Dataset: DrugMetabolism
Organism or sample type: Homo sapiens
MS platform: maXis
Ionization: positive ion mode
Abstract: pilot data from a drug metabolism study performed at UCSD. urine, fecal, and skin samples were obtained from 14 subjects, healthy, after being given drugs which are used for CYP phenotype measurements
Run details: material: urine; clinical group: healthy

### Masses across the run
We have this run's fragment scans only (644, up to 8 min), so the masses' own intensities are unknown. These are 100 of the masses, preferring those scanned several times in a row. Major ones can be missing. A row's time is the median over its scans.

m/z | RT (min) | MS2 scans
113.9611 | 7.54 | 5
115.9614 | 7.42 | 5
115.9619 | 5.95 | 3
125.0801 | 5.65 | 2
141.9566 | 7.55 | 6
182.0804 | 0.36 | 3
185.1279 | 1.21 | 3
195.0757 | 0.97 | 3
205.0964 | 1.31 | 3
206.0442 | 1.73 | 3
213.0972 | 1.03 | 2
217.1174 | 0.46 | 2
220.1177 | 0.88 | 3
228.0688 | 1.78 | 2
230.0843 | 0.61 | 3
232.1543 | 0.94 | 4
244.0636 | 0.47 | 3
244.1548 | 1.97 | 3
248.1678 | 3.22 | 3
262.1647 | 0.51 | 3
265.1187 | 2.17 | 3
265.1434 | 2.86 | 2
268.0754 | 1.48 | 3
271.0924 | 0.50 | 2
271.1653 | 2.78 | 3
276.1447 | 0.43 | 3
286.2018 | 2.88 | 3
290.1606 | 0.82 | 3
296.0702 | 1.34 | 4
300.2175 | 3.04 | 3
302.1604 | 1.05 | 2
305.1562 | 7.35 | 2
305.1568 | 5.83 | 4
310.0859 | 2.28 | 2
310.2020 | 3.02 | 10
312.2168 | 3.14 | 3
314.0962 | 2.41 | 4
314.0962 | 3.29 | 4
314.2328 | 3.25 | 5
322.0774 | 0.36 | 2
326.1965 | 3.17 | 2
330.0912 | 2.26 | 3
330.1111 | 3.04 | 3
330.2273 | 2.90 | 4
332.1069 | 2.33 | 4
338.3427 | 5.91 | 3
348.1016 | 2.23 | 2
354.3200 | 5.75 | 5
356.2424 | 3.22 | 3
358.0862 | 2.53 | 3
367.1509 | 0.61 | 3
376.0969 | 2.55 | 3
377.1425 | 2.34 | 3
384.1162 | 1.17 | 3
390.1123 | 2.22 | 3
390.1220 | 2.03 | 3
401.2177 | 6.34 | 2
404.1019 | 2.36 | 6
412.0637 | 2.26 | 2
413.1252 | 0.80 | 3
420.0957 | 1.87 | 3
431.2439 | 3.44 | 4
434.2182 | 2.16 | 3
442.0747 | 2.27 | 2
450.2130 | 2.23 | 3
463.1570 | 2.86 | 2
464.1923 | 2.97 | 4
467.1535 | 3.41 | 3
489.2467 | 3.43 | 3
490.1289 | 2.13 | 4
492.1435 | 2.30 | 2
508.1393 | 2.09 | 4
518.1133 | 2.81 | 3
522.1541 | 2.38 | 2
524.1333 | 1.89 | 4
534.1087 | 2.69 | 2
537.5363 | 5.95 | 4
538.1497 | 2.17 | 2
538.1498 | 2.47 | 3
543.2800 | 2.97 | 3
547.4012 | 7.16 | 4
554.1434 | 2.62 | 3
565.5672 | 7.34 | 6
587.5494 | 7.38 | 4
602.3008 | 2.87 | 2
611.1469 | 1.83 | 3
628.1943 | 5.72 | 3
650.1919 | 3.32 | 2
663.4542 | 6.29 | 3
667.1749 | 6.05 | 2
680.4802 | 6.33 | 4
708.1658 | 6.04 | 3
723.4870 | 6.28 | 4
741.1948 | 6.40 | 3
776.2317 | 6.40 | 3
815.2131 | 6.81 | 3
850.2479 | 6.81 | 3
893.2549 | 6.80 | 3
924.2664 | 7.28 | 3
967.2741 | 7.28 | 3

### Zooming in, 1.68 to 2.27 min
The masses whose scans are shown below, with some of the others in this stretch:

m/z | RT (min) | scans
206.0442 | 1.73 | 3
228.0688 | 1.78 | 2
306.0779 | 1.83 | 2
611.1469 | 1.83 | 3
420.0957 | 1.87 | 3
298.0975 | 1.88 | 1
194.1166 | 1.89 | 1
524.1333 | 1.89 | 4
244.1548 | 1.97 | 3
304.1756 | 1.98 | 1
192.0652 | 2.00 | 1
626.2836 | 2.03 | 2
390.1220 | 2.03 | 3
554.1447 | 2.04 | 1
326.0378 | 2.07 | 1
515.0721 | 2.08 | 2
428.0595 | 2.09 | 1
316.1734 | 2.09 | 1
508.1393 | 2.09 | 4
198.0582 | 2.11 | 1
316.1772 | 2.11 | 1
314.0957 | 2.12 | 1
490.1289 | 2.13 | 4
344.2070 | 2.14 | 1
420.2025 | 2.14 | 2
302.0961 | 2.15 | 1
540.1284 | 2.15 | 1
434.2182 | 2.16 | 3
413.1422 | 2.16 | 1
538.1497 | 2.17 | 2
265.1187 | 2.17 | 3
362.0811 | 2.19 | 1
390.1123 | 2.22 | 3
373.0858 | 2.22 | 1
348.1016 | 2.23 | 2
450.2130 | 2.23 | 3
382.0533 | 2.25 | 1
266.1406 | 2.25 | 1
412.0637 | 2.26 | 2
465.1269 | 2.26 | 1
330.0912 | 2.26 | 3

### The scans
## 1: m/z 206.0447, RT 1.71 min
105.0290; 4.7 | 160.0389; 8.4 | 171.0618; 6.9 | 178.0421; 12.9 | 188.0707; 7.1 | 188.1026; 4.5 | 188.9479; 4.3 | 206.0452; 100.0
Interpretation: Ion C10H8NO4+, likely [M+H]+ of C10H7NO4; structure open.

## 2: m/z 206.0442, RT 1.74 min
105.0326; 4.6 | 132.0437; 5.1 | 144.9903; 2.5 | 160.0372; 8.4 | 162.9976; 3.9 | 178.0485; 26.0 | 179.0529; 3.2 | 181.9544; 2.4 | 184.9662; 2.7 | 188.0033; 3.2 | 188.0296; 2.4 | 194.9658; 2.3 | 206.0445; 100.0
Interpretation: Ion C10H8NO4+, likely [M+H]+ of C10H7NO4; structure open. This scan alone may not settle the call. Confidence 0.93.
Assigned peaks:
- 105.0326 C7H5O+
- 132.0437 C8H6NO+ loss of C2H2O3
- 160.0372 C9H6NO2+ loss of CH2O2
- 178.0485 C9H8NO3+ loss of CO
- 206.0445 precursor
Structure candidates for C10H7NO4 [M+H]+, most likely first:
- xanthurenic acid, O=C(O)c1cc(O)c2cccc(O)c2n1, p=0.15
- 6-hydroxykynurenic acid, O=C(O)c1cc(=O)c2cc(O)ccc2[nH]1, p=0.05
- something else, p=0.80

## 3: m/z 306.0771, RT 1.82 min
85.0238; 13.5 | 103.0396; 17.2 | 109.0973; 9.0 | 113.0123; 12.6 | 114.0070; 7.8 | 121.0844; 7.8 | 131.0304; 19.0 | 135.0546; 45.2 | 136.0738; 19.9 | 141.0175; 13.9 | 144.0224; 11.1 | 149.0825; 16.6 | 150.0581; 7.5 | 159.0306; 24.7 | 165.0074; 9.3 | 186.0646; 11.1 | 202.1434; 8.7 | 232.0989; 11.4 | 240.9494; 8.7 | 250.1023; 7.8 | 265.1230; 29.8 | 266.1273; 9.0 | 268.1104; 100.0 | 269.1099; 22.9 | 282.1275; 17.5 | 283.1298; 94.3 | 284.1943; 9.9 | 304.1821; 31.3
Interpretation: Mass differences fit C6H10O5 to 144.0224. By mass alone: 121.0844 C5H13O3+.

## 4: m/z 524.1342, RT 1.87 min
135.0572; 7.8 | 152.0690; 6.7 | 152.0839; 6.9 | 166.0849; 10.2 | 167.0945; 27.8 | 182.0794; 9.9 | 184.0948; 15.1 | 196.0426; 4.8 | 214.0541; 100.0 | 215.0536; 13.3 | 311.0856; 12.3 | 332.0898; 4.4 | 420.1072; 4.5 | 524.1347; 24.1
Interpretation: Candidate ion formulas, none certain: C22H26N3O10S+, score 0.11.

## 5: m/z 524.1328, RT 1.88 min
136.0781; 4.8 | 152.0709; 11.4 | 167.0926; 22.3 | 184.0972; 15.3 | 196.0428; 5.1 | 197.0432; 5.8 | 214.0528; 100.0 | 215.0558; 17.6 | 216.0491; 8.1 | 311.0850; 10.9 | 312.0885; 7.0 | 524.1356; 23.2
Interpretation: Candidate ion formulas, none certain: C30H22NO8+, score 0.30; C22H26N3O10S+, score 0.13.

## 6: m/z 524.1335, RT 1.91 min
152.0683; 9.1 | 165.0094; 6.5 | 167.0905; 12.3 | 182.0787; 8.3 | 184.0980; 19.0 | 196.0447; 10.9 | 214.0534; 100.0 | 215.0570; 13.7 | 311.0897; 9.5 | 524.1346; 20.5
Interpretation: Candidate ion formulas, none certain: C22H26N3O10S+, score 0.10.

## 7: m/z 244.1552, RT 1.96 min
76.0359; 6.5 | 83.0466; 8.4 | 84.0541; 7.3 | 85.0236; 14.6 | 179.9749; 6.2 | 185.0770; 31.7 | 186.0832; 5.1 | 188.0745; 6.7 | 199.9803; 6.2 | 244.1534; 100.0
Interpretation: Ion formula probably C12H22NO4+. This scan alone may not settle the call.

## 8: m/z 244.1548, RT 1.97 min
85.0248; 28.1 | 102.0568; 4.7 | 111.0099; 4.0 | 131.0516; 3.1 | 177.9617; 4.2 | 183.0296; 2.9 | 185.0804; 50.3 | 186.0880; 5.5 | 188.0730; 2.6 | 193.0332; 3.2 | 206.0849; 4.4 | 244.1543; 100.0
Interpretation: The ion is C12H22NO4+. Confidence 1.00. Likely class: Fatty Acyls.
Assigned peaks:
- 185.0804 C9H13O4+ loss of C3H9N
- 244.1543 precursor

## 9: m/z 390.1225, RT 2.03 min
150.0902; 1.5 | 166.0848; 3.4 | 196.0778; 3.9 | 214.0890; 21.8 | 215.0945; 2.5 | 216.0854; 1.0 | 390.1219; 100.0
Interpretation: Ion formula probably C16H24NO8S+. This scan alone may not settle the call. Confidence 0.87.
Assigned peaks:
- 150.0902 C9H12NO+
- 166.0848 C9H12NO2+
- 196.0778 C10H14NOS+
- 214.0890 C10H16NO2S+
- 216.0854 C9H14NO5+
- 390.1219 precursor
Structure candidates for C16H24NO8S [M]+, most likely first:
- COc1cc(C=CC(=O)OCC[N+](C)(C)C)cc(OC)c1OS(=O)(=O)O (in silico), p=0.12
- something else, p=0.88

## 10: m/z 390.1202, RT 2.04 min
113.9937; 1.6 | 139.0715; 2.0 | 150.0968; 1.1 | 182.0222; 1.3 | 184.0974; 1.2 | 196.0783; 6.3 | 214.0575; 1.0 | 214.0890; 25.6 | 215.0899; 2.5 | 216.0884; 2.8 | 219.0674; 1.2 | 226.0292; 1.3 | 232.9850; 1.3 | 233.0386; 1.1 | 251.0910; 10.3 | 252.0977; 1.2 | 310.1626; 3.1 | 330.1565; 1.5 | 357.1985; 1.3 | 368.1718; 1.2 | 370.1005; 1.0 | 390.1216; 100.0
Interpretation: Ion C16H24NO8S+, likely [M]+ of C16H24NO8S; structure open. Confidence 0.73. Likely class: Cinnamic acids and derivatives. This scan alone may not settle the call.
Assigned peaks:
- 184.0974 C9H14NO3+
- 214.0890 C10H16NO2S+
- 219.0674 C9H15O4S+
- 226.0292 C13H8NOS+
- 310.1626 C16H24NO5+ loss of SO3
- 390.1216 precursor
Structure candidates for C16H24NO8S [M]+, most likely first:
- COc1cc(C=CC(=O)OCC[N+](C)(C)C)cc(OC)c1OS(=O)(=O)O (in silico), p=0.12
- something else, p=0.88

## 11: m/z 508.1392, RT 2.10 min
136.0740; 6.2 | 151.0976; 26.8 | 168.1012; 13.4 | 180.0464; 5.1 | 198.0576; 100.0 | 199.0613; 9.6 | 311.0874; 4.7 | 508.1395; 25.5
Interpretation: Ion formula probably C22H26N3O9S+. Confidence 0.54.
Assigned peaks:
- 136.0740 C8H10NO+
- 168.1012 C9H14NO2+
- 180.0464 C9H10NOS+
- 508.1395 precursor
Structure candidates for C22H25N3O9S [M+H]+, most likely first:
- COc1c(C)cnc(CS(=O)c2nc3ccc(OC4OC(C(=O)O)C(O)C(O)C4O)cc3[nH]2)c1C (in silico), p=0.14
- something else, p=0.86

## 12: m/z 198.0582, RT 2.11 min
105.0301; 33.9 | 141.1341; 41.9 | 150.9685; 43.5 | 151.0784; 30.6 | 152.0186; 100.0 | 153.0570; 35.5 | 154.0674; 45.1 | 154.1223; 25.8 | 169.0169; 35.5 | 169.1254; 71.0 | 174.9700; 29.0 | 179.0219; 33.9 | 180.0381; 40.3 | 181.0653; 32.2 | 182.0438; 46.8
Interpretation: Ion formula probably C9H12NO2S+. This scan alone may not settle the call.

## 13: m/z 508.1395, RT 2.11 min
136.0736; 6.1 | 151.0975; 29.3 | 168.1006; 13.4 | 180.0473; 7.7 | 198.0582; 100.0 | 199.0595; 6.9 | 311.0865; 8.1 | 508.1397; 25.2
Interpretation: Ion formula probably C22H26N3O9S+. Confidence 0.54.
Assigned peaks:
- 136.0736 C8H10NO+
- 168.1006 C9H14NO2+
- 508.1397 precursor
Structure candidates for C22H25N3O9S [M+H]+, most likely first:
- COc1c(C)cnc(CS(=O)c2nc3ccc(OC4OC(C(=O)O)C(O)C(O)C4O)cc3[nH]2)c1C (in silico), p=0.14
- something else, p=0.86

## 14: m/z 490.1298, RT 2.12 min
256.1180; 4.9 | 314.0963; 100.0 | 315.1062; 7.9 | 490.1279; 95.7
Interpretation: Candidate ion formulas, none certain: C27H24NO6S+, score 0.11. Mass differences fit C6H8O6 to 314.0963.

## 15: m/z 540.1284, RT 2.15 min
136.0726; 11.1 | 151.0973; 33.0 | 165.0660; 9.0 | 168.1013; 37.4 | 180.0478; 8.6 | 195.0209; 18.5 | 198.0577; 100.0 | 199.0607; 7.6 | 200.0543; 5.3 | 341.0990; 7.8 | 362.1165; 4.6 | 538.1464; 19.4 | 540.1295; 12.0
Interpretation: Candidate ion formulas, none certain: C22H26N3O11S+, score 0.11.

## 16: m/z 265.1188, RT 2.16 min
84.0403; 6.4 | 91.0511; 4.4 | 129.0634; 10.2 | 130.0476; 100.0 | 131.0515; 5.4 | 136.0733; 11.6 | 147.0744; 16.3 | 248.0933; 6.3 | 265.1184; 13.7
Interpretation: C13H16N2O4, seen as [M+H]+. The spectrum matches Phenylacetylglutamine, N=C(O)CCC(N=C(O)Cc1ccccc1)C(=O)O (MSI level 2). Stereochemistry is not determined.
Assigned peaks:
- 91.0511 C2H7N2O2+
- 129.0634 C5H9N2O2+
- 130.0476 C5H8NO3+ from *C(CCC(=N)O)C(=O)O
- 136.0733 C8H10NO+ from *N=C(O)Cc1ccccc1
- 147.0744 C5H11N2O3+
- 265.1184 precursor

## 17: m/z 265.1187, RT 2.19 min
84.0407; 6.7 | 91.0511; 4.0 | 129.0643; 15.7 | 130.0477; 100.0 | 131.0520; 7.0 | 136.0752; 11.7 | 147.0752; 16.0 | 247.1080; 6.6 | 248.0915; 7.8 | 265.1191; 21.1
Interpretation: [M+H]+ of Phenylacetylglutamine (C13H16N2O4); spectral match. N=C(O)CCC(N=C(O)Cc1ccccc1)C(=O)O.
Assigned peaks:
- 91.0511 C2H7N2O2+
- 129.0643 C5H9N2O2+
- 130.0477 C5H8NO3+ from *C(CCC(=N)O)C(=O)O
- 136.0752 C8H10NO+ from *N=C(O)Cc1ccccc1
- 147.0752 C5H11N2O3+
- 247.1080 C13H15N2O3+ loss of H2O
- 248.0915 C13H14NO4+ loss of NH3
- 265.1191 precursor

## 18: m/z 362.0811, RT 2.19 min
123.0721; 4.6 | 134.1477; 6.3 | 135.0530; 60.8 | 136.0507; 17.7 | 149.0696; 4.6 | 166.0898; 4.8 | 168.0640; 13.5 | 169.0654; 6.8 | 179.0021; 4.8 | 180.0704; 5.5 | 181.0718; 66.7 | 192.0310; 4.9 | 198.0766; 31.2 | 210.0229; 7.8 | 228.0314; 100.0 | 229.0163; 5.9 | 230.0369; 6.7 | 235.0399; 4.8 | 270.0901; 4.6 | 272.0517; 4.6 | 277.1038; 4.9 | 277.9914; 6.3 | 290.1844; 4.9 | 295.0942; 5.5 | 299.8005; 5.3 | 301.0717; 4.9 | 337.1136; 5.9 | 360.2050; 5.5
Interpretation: Ion C16H16N3O5S+, likely [M+H]+ of C16H15N3O5S; structure open. Confidence 0.80. Likely class: Benzimidazoles.
Assigned peaks:
- 135.0530 C7H7N2O+
- 149.0696 C8H9N2O+
- 168.0640 C8H10NO3+
- 192.0310 C6H10NO4S+
- 228.0314 C9H10NO4S+
- 229.0163 C9H9O5S+
- 235.0399 C12H11O3S+
- 272.0517 C14H10NO5+ loss of C2H6N2S
Structure candidates for C16H15N3O5S [M+H]+, most likely first:
- COc1c(C(=O)O)cnc(CS(=O)c2nc3ccc(O)cc3[nH]2)c1C (in silico), p=0.12
- COc1c(C)cnc(CS(=O)c2nc3ccc(O)cc3[nH]2)c1C(=O)O (in silico), p=0.05
- something else, p=0.83

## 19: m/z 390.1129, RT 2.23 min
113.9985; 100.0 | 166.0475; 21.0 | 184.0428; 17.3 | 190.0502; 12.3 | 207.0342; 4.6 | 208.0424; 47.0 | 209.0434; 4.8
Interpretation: [M+H]+ of C18H19N3O5S: cefprozil, CC=CC1=C(C(=O)O)N2C(=O)C(NC(=O)C(N)c3ccc(O)cc3)C2SC1, or an isomer much like it. Confidence 0.90.
Assigned peaks:
- 113.9985 C4H4NOS+
- 166.0475 C8H8NO3+
- 184.0428 C8H10NO2S+
- 208.0424 C10H10NO2S+

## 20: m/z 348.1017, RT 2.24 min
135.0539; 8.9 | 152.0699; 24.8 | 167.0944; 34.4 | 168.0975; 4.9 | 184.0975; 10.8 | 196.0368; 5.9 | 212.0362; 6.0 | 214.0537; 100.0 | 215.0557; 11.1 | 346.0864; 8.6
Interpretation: Level 3: related to the [M+H]+ ion of 5-hydroxyomeprazole, COc1ccc2[nH]c(S(=O)Cc3ncc(CO)c(OC)c3C)nc2c1, with -CH2 (-14.0157 Da). Formula C16H17N3O4S, [M+H]+. Likely change: one CH2 fewer (demethylated form or lower homolog). Treat the relationship as a lead only.
Assigned peaks:
- 135.0539 C7H7N2O+
- 152.0699 C8H10NO2+

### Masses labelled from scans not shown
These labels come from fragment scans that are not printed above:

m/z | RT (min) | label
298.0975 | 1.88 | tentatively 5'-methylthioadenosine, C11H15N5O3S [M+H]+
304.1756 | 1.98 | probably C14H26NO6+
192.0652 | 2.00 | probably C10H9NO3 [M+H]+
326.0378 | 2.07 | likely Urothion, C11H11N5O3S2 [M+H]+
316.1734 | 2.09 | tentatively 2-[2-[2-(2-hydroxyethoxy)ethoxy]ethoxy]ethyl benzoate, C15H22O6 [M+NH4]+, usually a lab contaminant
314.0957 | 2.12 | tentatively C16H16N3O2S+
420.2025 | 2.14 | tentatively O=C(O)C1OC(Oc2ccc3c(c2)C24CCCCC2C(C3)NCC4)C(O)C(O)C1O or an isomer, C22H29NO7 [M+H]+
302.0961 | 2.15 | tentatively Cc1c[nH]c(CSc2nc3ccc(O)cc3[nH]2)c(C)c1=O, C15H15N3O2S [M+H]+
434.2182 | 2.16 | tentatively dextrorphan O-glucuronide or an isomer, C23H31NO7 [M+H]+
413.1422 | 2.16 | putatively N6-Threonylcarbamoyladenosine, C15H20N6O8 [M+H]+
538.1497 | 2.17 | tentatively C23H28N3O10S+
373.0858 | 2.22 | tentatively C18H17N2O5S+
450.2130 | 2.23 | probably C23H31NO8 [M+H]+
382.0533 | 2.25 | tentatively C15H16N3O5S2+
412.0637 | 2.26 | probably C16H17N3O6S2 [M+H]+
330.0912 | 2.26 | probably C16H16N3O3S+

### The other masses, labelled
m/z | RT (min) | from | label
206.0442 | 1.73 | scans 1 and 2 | probably C10H7NO4 [M+H]+
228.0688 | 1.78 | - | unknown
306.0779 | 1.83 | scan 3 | unknown
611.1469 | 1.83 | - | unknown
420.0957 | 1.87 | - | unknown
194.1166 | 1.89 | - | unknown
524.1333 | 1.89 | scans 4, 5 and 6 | unknown
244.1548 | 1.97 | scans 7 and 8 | tentatively C12H22NO4+
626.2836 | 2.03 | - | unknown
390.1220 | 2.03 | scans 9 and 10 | probably C16H24NO8S [M]+
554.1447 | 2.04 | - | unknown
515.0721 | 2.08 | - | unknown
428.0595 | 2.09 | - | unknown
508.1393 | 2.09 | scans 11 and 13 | tentatively C22H26N3O9S+
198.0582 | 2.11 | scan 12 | tentatively C9H12NO2S+
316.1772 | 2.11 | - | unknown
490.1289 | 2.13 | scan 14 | unknown
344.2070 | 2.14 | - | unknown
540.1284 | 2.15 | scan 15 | unknown
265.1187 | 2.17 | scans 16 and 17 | putatively Phenylacetylglutamine, C13H16N2O4 [M+H]+
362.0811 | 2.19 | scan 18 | probably C16H15N3O5S [M+H]+
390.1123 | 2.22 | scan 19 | cefprozil or an isomer, C18H19N3O5S [M+H]+
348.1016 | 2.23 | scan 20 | probably C16H17N3O4S [M+H]+
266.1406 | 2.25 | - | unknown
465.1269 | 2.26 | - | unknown